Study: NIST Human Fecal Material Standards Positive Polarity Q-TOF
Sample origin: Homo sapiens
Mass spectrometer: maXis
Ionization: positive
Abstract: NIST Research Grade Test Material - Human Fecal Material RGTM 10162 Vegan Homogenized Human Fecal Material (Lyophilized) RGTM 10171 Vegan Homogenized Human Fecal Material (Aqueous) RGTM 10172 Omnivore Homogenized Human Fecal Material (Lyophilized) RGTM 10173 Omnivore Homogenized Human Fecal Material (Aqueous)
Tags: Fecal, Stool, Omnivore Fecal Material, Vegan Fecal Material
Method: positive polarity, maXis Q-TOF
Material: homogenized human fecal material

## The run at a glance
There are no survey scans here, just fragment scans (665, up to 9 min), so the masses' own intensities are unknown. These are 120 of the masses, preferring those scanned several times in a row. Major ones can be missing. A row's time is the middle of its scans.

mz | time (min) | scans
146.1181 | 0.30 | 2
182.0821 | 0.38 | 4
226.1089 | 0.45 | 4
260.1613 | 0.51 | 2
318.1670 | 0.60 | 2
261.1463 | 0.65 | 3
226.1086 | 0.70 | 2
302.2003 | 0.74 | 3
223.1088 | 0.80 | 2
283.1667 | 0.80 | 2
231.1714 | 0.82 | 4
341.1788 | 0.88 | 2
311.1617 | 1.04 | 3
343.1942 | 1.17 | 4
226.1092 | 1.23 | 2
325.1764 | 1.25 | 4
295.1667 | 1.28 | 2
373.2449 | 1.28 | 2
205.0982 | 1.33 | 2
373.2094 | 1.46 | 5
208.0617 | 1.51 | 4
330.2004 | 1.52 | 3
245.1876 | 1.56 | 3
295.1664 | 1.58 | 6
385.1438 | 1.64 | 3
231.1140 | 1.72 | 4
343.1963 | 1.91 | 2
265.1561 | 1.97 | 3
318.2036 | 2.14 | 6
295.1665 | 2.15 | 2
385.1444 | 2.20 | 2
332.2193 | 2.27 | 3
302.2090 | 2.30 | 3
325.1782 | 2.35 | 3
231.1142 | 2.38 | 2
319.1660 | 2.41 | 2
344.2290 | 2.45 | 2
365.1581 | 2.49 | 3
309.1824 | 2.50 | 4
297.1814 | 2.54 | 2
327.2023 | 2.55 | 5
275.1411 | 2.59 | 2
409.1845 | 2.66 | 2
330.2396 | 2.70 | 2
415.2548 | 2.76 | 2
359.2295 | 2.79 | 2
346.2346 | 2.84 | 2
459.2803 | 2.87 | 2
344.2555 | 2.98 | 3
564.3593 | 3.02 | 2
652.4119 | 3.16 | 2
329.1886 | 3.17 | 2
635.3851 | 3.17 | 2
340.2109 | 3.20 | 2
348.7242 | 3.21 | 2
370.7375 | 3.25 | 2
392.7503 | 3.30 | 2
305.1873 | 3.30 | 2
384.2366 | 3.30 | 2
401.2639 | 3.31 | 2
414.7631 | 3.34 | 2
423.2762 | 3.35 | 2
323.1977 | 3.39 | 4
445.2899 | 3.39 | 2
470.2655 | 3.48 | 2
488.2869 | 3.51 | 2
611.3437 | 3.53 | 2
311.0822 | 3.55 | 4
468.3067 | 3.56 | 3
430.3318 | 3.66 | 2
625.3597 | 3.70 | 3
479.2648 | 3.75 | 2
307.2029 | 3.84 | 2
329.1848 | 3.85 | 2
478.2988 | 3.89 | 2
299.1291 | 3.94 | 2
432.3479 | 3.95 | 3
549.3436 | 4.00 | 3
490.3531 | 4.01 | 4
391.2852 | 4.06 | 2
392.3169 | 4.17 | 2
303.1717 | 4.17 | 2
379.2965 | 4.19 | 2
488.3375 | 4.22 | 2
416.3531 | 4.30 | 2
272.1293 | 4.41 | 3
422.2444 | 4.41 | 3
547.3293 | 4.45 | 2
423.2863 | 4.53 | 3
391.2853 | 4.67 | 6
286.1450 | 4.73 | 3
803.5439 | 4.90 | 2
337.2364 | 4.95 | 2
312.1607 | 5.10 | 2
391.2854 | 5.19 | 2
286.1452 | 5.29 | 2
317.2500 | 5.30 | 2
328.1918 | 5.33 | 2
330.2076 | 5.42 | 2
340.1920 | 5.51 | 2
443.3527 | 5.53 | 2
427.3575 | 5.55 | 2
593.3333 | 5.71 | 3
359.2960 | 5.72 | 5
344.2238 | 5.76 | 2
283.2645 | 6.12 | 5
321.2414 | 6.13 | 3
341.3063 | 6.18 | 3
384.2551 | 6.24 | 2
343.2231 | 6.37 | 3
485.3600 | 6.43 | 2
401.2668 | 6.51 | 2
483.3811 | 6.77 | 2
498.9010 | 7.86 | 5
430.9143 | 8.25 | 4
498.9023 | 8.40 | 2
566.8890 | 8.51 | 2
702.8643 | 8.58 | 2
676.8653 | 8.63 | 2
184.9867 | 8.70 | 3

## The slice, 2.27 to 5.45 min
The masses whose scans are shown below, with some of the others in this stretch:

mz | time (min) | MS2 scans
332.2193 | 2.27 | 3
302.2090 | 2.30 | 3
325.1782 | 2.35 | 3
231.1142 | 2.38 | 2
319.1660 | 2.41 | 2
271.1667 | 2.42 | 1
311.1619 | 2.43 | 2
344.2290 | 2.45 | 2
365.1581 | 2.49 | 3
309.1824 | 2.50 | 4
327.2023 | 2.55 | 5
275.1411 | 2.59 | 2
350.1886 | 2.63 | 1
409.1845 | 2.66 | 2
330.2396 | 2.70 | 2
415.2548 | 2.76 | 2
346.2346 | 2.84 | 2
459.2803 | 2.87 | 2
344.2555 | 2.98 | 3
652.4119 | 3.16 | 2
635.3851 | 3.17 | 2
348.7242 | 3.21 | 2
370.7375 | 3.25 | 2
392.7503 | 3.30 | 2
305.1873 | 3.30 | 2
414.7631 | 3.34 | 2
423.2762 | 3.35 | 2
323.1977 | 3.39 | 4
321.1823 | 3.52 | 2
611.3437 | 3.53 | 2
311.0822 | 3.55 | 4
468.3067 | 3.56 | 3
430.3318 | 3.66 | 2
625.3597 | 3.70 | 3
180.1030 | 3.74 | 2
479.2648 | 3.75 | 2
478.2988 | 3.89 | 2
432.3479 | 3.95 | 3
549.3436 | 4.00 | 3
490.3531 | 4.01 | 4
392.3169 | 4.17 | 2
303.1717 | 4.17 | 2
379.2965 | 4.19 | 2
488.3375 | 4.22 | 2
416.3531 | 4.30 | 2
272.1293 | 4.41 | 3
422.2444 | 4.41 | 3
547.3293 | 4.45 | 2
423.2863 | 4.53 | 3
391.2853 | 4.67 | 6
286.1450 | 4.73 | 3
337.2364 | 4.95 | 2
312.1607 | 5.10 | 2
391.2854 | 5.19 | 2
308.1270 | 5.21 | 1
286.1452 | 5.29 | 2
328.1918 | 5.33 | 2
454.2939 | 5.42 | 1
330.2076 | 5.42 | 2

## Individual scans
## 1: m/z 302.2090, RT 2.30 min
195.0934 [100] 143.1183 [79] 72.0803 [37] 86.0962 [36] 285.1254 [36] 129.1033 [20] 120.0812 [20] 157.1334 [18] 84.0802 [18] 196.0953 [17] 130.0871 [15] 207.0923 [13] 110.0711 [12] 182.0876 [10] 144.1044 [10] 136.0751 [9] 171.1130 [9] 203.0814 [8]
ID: Likely formula C14H27N3O4 ([M+H]+, ion C14H28N3O4+). This scan alone may not settle the call. Confidence 0.86.
Candidates for C14H27N3O4 [M+H]+, with the chance of each:
  10% Ala-Leu-Val, CC(C)CC(NC(=O)C(C)N)C(=O)NC(C(=O)O)C(C)C
  9% Ala-Ile-Val, CCC(C)C(NC(=O)C(C)N)C(=O)NC(C(=O)O)C(C)C
  81% not listed
Annotated peaks:
  72.0803 C4H10N+
  84.0802 C5H10N+
  86.0962 C5H12N+
  110.0711 C5H8N3+
  120.0812 C8H10N+
  129.1033 C6H13N2O+
  130.0871 C6H12NO2+
  136.0751 C8H10NO+
  143.1183 C7H15N2O+
  157.1334 C8H17N2O+
  171.1130 C8H15N2O2+

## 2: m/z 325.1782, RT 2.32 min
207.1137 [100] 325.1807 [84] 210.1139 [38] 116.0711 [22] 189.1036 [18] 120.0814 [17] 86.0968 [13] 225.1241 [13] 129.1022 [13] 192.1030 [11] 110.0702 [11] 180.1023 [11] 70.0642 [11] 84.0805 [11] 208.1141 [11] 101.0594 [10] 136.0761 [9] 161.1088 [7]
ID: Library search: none. Candidate ion formulas, none certain: C16H25N2O5+, score 0.73. If right, neutral C16H24N2O5, [M+H]+. If C16H25N2O5+: assigned product ions: 225.1241 C11H17N2O3+, 210.1139 C11H16NO3+, 207.1137 C11H15N2O2+, 192.1030 C11H14NO2+, 189.1036 C11H13N2O+, 180.1023 C10H14NO2+, 161.1088 C10H13N2+, 136.0761 C8H10NO+, 129.1022 C6H13N2O+, 120.0814 C8H10N+, 116.0711 C5H10NO2+, 101.0594 C5H9O2+, 86.0968 C5H12N+, 84.0805 C5H10N+, 70.0642 C4H8N+.

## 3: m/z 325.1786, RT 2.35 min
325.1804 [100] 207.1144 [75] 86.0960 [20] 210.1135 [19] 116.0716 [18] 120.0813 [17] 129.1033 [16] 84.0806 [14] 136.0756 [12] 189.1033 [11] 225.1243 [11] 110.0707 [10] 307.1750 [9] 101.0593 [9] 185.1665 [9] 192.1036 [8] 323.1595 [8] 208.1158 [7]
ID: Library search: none. Formula: undetermined. By mass alone: 120.0813 C8H10N+, 116.0716 C5H10NO2+, 86.0960 C5H12N+, 84.0806 C5H10N+.

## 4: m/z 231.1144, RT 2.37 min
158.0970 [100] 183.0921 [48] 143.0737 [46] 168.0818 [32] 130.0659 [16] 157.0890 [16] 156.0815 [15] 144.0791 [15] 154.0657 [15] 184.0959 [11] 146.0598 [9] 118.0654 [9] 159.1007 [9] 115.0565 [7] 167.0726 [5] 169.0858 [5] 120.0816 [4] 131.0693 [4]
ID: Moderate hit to Tetrahydroharman-3-carboxylic acid, CC1NC(C(=O)O)Cc2c1[nH]c1ccccc21; C13H14N2O2 as [M+H]+. The formula is firmer than the structure.
Annotated peaks:
  118.0654 C8H8N+
  130.0659 C9H8N+
  146.0598 C9H8NO+
  154.0657 C11H8N+
  156.0815 C11H10N+
  158.0970 C11H12N+
  168.0818 C12H10N+

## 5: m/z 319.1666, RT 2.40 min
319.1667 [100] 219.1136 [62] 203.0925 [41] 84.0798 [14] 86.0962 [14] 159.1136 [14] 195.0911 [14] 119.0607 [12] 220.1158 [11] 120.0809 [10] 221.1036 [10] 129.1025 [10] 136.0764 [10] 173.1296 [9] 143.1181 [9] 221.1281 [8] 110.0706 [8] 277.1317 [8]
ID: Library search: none. Formula: undetermined. By mass alone: 86.0962 C5H12N+, 84.0798 C5H10N+.

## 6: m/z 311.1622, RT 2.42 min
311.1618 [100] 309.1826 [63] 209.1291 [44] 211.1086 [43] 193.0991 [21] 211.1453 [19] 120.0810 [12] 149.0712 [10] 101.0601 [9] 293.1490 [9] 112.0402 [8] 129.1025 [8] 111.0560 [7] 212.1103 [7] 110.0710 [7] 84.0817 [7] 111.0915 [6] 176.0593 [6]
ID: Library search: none. Formula: undetermined. By mass alone: 120.0810 C8H10N+, 112.0402 C5H6NO2+, 111.0560 C5H7N2O+, 84.0817 C5H10N+.

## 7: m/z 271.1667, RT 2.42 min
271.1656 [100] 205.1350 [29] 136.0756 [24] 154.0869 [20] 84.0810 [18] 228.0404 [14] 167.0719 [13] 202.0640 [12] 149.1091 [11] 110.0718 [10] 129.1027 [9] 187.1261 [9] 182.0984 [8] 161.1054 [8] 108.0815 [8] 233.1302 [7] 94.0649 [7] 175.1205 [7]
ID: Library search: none. Candidate ion formulas, none certain: C13H23N2O4+, score 0.81. If right, neutral C13H22N2O4, [M+H]+. If C13H23N2O4+: fragment formulas: 205.1350 C12H17N2O+, 182.0984 C13H12N+, 167.0719 C9H11O3+, 154.0869 C8H12NO2+, 149.1091 C9H13N2+, 136.0756 C8H10NO+, 129.1027 C6H13N2O+, 108.0815 C7H10N+, 94.0649 C6H8N+, 84.0810 C5H10N+.

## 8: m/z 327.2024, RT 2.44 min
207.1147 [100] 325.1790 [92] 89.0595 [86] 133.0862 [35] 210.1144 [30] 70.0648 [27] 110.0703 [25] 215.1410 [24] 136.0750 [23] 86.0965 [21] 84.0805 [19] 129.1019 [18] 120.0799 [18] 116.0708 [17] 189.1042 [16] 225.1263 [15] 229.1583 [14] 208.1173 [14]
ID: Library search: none. Formula: undetermined. By mass alone: 116.0708 C5H10NO2+, 89.0595 C4H9O2+, 86.0965 C5H12N+, 84.0805 C5H10N+, 70.0648 C4H8N+.

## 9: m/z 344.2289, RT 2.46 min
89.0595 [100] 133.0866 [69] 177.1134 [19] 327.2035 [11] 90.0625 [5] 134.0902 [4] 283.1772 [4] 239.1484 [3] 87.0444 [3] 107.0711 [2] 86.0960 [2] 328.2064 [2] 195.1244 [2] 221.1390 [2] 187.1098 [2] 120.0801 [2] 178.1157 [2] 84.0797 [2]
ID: C14H30O8, seen as [M+NH4]+; assigned to heptaethylene glycol, OCCOCCOCCOCCOCCOCCOCCO. Confidence 0.96.
Candidates for C14H30O8 [M+NH4]+, with the chance of each:
  96% heptaethylene glycol, OCCOCCOCCOCCOCCOCCOCCO
  4% not listed
Annotated peaks:
  89.0595 C4H9O2+ (piece *CCOCCO)
  133.0866 C6H13O3+ (piece *CCOCCOCCO)
  177.1134 C8H17O4+ (piece *CCOCCOCCOCCO)
  327.2035 C14H31O8+

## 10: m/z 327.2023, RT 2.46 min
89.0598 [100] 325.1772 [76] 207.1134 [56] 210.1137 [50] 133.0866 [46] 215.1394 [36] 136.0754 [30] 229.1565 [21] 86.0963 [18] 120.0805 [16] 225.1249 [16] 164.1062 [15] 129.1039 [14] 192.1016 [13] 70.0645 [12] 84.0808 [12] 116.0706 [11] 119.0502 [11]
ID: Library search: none. Formula: undetermined. By mass alone: 129.1039 C6H13N2O+, 116.0706 C5H10NO2+, 89.0598 C4H9O2+, 86.0963 C5H12N+, 84.0808 C5H10N+, 70.0645 C4H8N+.

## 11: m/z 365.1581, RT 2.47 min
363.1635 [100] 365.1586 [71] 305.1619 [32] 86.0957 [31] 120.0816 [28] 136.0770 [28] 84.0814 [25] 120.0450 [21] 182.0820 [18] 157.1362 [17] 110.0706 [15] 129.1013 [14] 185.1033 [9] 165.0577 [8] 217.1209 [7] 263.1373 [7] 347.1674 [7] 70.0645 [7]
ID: Comes out with scan 9, and together they fit one molecule, C14H30O8, as [M+NH4]+ there and [M+K]+ here. Without that clue: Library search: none. Formula: undetermined. By mass alone: 136.0770 C8H10NO+, 120.0816 C8H10N+, 86.0957 C5H12N+, 84.0814 C5H10N+, 70.0645 C4H8N+.

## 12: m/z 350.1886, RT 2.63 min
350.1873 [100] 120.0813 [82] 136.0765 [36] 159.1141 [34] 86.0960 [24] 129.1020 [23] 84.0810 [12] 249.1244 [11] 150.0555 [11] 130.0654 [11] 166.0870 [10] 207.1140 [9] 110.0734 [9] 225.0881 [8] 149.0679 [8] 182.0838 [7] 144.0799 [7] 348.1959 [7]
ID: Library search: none. Formula: undetermined. By mass alone: 130.0654 C9H8N+, 120.0813 C8H10N+, 86.0960 C5H12N+, 84.0810 C5H10N+.

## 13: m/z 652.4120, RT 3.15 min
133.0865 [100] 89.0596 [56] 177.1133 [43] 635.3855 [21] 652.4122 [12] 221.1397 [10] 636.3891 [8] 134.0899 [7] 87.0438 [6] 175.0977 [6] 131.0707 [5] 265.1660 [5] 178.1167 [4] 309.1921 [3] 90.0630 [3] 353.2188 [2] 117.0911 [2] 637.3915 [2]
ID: Tentative: HO-PEG14-OH (C28H58O15, [M+NH4]+), OCCOCCOCCOCCOCCOCCOCCOCCOCCOCCOCCOCCOCCOCCO, or a close isomer.
Annotated peaks:
  87.0438 C4H7O2+
  89.0596 C4H9O2+
  117.0911 C6H13O2+
  131.0707 C6H11O3+
  133.0865 C6H13O3+
  175.0977 C8H15O4+
  177.1133 C8H17O4+
  221.1397 C10H21O5+
  309.1921 C14H29O7+
  353.2188 C16H33O8+
  635.3855 C28H59O15+
  652.4122 C28H62NO15+ precursor

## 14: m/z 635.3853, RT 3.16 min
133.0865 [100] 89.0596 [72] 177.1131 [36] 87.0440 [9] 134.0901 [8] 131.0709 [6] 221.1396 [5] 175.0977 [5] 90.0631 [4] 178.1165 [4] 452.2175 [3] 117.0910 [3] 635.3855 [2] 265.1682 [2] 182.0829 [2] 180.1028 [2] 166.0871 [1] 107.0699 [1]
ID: Appears at about the same time as scan 13, and the two masses fit one molecule, C28H58O15, as [M+NH4]+ there and [M+H]+ here. [M+H]+ of C28H58O15, probably HO-PEG14-OH, OCCOCCOCCOCCOCCOCCOCCOCCOCCOCCOCCOCCOCCOCCO. Confidence 0.81.
Candidates for C28H58O15 [M+H]+, with the chance of each:
  81% HO-PEG14-OH, OCCOCCOCCOCCOCCOCCOCCOCCOCCOCCOCCOCCOCCOCCO
  19% not listed
Annotated peaks:
  87.0440 C4H7O2+
  89.0596 C4H9O2+ (piece *CCOCCO)
  131.0709 C6H11O3+
  133.0865 C6H13O3+ (piece *CCOCCOCCO)
  175.0977 C8H15O4+
  177.1131 C8H17O4+ (piece *CCOCCOCCOCCO)
  221.1396 C10H21O5+ (piece *CCOCCOCCOCCOCCO)
  635.3855 C28H59O15+ precursor

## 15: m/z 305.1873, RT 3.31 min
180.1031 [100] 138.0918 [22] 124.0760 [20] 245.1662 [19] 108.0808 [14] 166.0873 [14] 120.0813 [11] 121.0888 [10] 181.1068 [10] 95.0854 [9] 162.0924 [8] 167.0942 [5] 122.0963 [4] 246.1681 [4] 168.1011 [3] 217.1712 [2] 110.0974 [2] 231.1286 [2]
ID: Ion formula C17H25N2O3+; adduct and structure open. Confidence 0.98.
Annotated peaks:
  95.0854 C7H11+
  108.0808 C7H10N+
  120.0813 C8H10N+
  124.0760 C7H10NO+
  138.0918 C8H12NO+
  162.0924 C10H12NO+
  166.0873 C9H12NO2+
  180.1031 C10H14NO2+
  245.1662 C15H21N2O+

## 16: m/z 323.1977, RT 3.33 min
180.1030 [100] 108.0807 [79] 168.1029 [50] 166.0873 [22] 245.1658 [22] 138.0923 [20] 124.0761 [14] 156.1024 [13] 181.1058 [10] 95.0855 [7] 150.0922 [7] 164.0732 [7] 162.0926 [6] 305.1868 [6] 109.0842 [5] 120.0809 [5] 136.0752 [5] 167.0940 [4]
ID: Tentative composition C17H27N2O4+. Confidence 0.64.
Annotated peaks:
  95.0855 C7H11+
  108.0807 C7H10N+
  120.0809 C8H10N+
  124.0761 C7H10NO+
  136.0752 C8H10NO+
  138.0923 C8H12NO+
  150.0922 C9H12NO+
  156.1024 C8H14NO2+
  162.0926 C10H12NO+
  166.0873 C9H12NO2+
  168.1029 C9H14NO2+
  180.1030 C10H14NO2+
  245.1658 C15H21N2O+
  305.1868 C17H25N2O3+

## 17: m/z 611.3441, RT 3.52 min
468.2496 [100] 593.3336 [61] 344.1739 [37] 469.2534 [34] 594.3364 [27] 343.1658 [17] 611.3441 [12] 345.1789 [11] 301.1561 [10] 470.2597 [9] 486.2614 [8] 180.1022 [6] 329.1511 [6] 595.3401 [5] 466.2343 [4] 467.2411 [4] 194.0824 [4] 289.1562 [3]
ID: Likely formula C33H46N4O7 ([M+H]+, ion C33H47N4O7+). Confidence 0.99. Likely class: Tetrapyrroles and derivatives.
Candidates for C33H46N4O7 [M+H]+, with the chance of each:
  6% CCC1C(C=C2NC(Cc3[nH]c(CC4NC(=O)C(C(C)O)=C4C)c(C)c3CCC(=O)O)=C(CCC(=O)O)C2C)NC(=O)C1C
  6% CC=C1C(O)NC(Cc2[nH]c(C=c3[nH]c(=C(O)C4NC(=O)C(C)C4CC)c(C)c3CCC(=O)O)c(CCC(=O)O)c2C)C1C
  88% not listed
Annotated peaks:
  180.1022 C10H14NO2+
  301.1561 C17H21N2O3+
  329.1511 C18H21N2O4+
  343.1658 C19H23N2O4+
  466.2343 C26H32N3O5+
  468.2496 C26H34N3O5+
  486.2614 C26H36N3O6+
  593.3336 C33H45N4O6+
  611.3441 C33H47N4O7+ precursor

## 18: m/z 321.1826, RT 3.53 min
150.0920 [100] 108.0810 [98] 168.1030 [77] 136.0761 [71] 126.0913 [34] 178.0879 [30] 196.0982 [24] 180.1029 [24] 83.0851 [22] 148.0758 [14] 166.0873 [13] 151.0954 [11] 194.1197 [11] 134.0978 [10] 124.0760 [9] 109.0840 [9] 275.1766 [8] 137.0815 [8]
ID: Likely formula C17H24N2O4 ([M+H]+, ion C17H25N2O4+). Confidence 0.91.
Annotated peaks:
  83.0851 C6H11+
  108.0810 C7H10N+
  124.0760 C7H10NO+
  126.0913 C7H12NO+
  134.0978 C9H12N+
  136.0761 C8H10NO+
  148.0758 C9H10NO+
  150.0920 C9H12NO+
  166.0873 C9H12NO2+
  168.1030 C9H14NO2+
  178.0879 C10H12NO2+
  180.1029 C10H14NO2+
  194.1197 C11H16NO2+
  196.0982 C10H14NO3+
  275.1766 C16H23N2O2+

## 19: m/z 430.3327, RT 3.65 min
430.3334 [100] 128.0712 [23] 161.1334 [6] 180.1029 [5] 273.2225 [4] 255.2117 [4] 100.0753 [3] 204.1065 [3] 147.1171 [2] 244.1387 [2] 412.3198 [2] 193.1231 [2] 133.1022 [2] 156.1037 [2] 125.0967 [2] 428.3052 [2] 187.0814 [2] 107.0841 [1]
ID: Ion formula C27H44NO3+; adduct and structure open. Confidence 0.92.
Annotated peaks:
  100.0753 C5H10NO+
  125.0967 C8H13O+
  128.0712 C6H10NO2+
  133.1022 C10H13+
  147.1171 C11H15+
  156.1037 C8H14NO2+
  161.1334 C12H17+
  180.1029 C10H14NO2+
  193.1231 C12H17O2+
  255.2117 C19H27+
  273.2225 C19H29O+
  412.3198 C27H42NO2+
  430.3334 C27H44NO3+ precursor

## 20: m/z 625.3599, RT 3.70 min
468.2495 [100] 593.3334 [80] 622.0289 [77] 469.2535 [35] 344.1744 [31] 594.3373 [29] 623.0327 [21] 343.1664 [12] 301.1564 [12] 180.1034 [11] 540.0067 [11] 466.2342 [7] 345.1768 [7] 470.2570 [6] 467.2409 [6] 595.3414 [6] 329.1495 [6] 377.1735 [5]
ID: Likely formula C34H48N4O7 ([M+H]+, ion C34H49N4O7+). Confidence 0.94.
Annotated peaks:
  180.1034 C10H14NO2+
  301.1564 C17H21N2O3+
  343.1664 C19H23N2O4+
  466.2342 C26H32N3O5+
  467.2409 C28H35O6+
  468.2495 C26H34N3O5+
  593.3334 C33H45N4O6+

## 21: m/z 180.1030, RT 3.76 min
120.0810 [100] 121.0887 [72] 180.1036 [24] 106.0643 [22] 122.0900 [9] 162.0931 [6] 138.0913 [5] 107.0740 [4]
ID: Ion formula C10H14NO2+; adduct and structure open. Confidence 1.00. Likely class: Pyridines and derivatives.
Annotated peaks:
  106.0643 C7H8N+
  120.0810 C8H10N+
  138.0913 C8H12NO+
  162.0931 C10H12NO+
  180.1036 C10H14NO2+ precursor

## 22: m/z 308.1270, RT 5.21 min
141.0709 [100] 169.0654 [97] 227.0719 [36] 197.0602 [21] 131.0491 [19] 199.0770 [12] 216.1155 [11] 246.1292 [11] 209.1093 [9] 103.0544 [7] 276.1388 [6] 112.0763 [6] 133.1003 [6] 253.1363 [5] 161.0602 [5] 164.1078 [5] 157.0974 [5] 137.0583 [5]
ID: [M+Na]+ of C17H19NO3, probably Piperine, O=C(C=CC=Cc1ccc2c(c1)OCO2)N1CCCCC1. Confidence 0.87. Likely class: Benzodioxoles. This ion alone may not settle the call.
Annotated peaks:
  103.0544 C8H7+
  112.0763 C6H10NO+ (piece *C(=O)N1CCCCC1)
  131.0491 C9H7O+
  137.0583 C6H10NaO2+
  141.0709 C11H9+
  161.0602 C10H9O2+
  164.1078 C10H14NO+ (piece *C=CC=CC(=O)N1CCCCC1)
  169.0654 C12H9O+
  197.0602 C13H9O2+
  199.0770 C13H11O2+
  227.0719 C14H11O3+

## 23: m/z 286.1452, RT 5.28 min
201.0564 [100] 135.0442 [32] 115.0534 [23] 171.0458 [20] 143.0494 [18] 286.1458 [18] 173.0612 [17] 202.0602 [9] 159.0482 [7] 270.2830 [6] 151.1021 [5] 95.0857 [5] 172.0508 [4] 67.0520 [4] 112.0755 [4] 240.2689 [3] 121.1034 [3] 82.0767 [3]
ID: Elutes with scan 22, and together they fit one molecule, C17H19NO3, as [M+Na]+ there and [M+H]+ here. [M+H]+, C17H19NO3, O=C(C=CC=Cc1ccc2c(c1)OCO2)N1CCCCC1, Piperine [level 2].
Annotated peaks:
  112.0755 C6H10NO+ (piece *C(=O)N1CCCCC1)
  115.0534 C9H7+
  135.0442 C8H7O2+
  143.0494 C10H7O+
  171.0458 C11H7O2+
  173.0612 C11H9O2+ (piece *C=CC=Cc1ccc2c(c1)OCO2)
  201.0564 C12H9O3+ (piece *C(=O)C=CC=Cc1ccc2c(c1)OCO2)
  286.1458 C17H20NO3+ precursor

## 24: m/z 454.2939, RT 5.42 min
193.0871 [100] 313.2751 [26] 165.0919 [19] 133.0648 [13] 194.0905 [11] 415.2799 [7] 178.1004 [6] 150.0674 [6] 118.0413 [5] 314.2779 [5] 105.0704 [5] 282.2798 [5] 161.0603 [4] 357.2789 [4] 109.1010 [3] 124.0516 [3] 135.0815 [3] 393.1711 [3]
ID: Tentative composition C21H45NO7P+. Confidence 0.87.
Annotated peaks:
  105.0704 C8H9+
  133.0648 C9H9O+
  161.0603 C10H9O2+
  165.0919 C10H13O2+
  193.0871 C11H13O3+
  282.2798 C18H36NO+
  313.2751 C19H37O3+

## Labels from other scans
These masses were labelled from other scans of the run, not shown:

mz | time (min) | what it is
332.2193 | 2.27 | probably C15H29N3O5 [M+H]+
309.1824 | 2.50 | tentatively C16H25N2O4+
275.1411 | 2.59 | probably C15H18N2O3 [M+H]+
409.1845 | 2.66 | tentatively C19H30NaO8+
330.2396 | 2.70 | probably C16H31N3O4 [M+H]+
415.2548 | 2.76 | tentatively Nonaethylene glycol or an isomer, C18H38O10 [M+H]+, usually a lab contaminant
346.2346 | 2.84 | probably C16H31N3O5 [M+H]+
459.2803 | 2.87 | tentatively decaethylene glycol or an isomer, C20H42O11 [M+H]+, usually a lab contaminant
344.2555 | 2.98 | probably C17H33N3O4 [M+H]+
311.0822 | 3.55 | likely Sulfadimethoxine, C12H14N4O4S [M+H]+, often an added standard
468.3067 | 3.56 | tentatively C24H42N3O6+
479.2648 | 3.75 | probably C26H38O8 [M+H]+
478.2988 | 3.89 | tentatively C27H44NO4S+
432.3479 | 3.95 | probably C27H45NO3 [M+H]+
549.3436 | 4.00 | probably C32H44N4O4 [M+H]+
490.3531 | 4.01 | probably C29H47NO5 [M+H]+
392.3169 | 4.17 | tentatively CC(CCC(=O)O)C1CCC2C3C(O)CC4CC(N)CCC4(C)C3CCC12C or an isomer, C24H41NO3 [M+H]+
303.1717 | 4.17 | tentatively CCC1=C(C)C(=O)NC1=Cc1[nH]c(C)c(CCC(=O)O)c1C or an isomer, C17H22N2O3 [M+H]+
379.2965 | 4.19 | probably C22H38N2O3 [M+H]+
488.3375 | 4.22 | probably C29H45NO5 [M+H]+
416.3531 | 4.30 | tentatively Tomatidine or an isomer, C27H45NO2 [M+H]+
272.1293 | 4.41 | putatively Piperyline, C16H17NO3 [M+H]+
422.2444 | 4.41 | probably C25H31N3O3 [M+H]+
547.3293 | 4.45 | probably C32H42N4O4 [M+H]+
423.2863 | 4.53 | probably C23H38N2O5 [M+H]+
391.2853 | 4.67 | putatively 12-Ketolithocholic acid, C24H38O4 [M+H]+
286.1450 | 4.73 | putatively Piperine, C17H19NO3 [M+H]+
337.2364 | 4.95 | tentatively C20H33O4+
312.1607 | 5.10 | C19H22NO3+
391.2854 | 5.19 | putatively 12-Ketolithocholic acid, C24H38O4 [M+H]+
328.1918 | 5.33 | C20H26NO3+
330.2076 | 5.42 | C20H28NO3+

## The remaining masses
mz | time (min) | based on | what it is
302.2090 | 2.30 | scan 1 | probably C14H27N3O4 [M+H]+
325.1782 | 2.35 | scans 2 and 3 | unassigned
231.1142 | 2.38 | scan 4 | tentatively Tetrahydroharman-3-carboxylic acid or an isomer, C13H14N2O2 [M+H]+
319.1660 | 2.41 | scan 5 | unassigned
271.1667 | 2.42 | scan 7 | unassigned
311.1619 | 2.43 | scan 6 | unassigned
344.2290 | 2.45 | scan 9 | heptaethylene glycol, C14H30O8 [M+NH4]+, usually a lab contaminant
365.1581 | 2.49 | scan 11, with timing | probably [M+K]+ of the molecule that gives 344.2290 (heptaethylene glycol), usually a lab contaminant
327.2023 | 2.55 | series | likely a PEG-type polymer or detergent, in a series with steps of C2H4O
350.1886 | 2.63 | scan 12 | unassigned
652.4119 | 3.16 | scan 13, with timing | probably [M+NH4]+ of the molecule that gives 635.3851 (likely HO-PEG14-OH), usually a lab contaminant
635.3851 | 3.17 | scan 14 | likely HO-PEG14-OH, C28H58O15 [M+H]+, usually a lab contaminant
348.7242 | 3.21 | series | likely a PEG-type polymer or detergent, in a series with steps of C2H4O
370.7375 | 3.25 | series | likely a PEG-type polymer or detergent, in a series with steps of C2H4O
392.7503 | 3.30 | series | likely a PEG-type polymer or detergent, in a series with steps of C2H4O
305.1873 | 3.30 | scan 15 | C17H25N2O3+
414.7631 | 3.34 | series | likely a PEG-type polymer or detergent, in a series with steps of C2H4O
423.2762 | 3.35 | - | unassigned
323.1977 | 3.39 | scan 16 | tentatively C17H27N2O4+
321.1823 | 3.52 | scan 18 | probably C17H24N2O4 [M+H]+
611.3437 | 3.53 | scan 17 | probably C33H46N4O7 [M+H]+
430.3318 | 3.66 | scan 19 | C27H44NO3+
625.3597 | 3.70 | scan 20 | probably C34H48N4O7 [M+H]+
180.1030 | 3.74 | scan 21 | C10H14NO2+
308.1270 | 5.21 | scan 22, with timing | probably [M+Na]+ of the molecule that gives 286.1452 (putatively Piperine)
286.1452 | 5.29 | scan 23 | putatively Piperine, C17H19NO3 [M+H]+
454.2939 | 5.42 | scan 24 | tentatively C21H45NO7P+

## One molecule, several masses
- At 2.45 min, 2 masses probably come from one molecule, heptaethylene glycol (C14H30O8), usually a lab contaminant: 344.2290 [M+NH4]+ and 365.1581 [M+K]+.
- At 3.17 min, 2 masses probably come from one molecule, likely HO-PEG14-OH (C28H58O15), usually a lab contaminant: 635.3851 [M+H]+ and 652.4119 [M+NH4]+.
- At 5.29 min, 2 masses probably come from one molecule, putatively Piperine (C17H19NO3): 286.1452 [M+H]+ and 308.1270 [M+Na]+.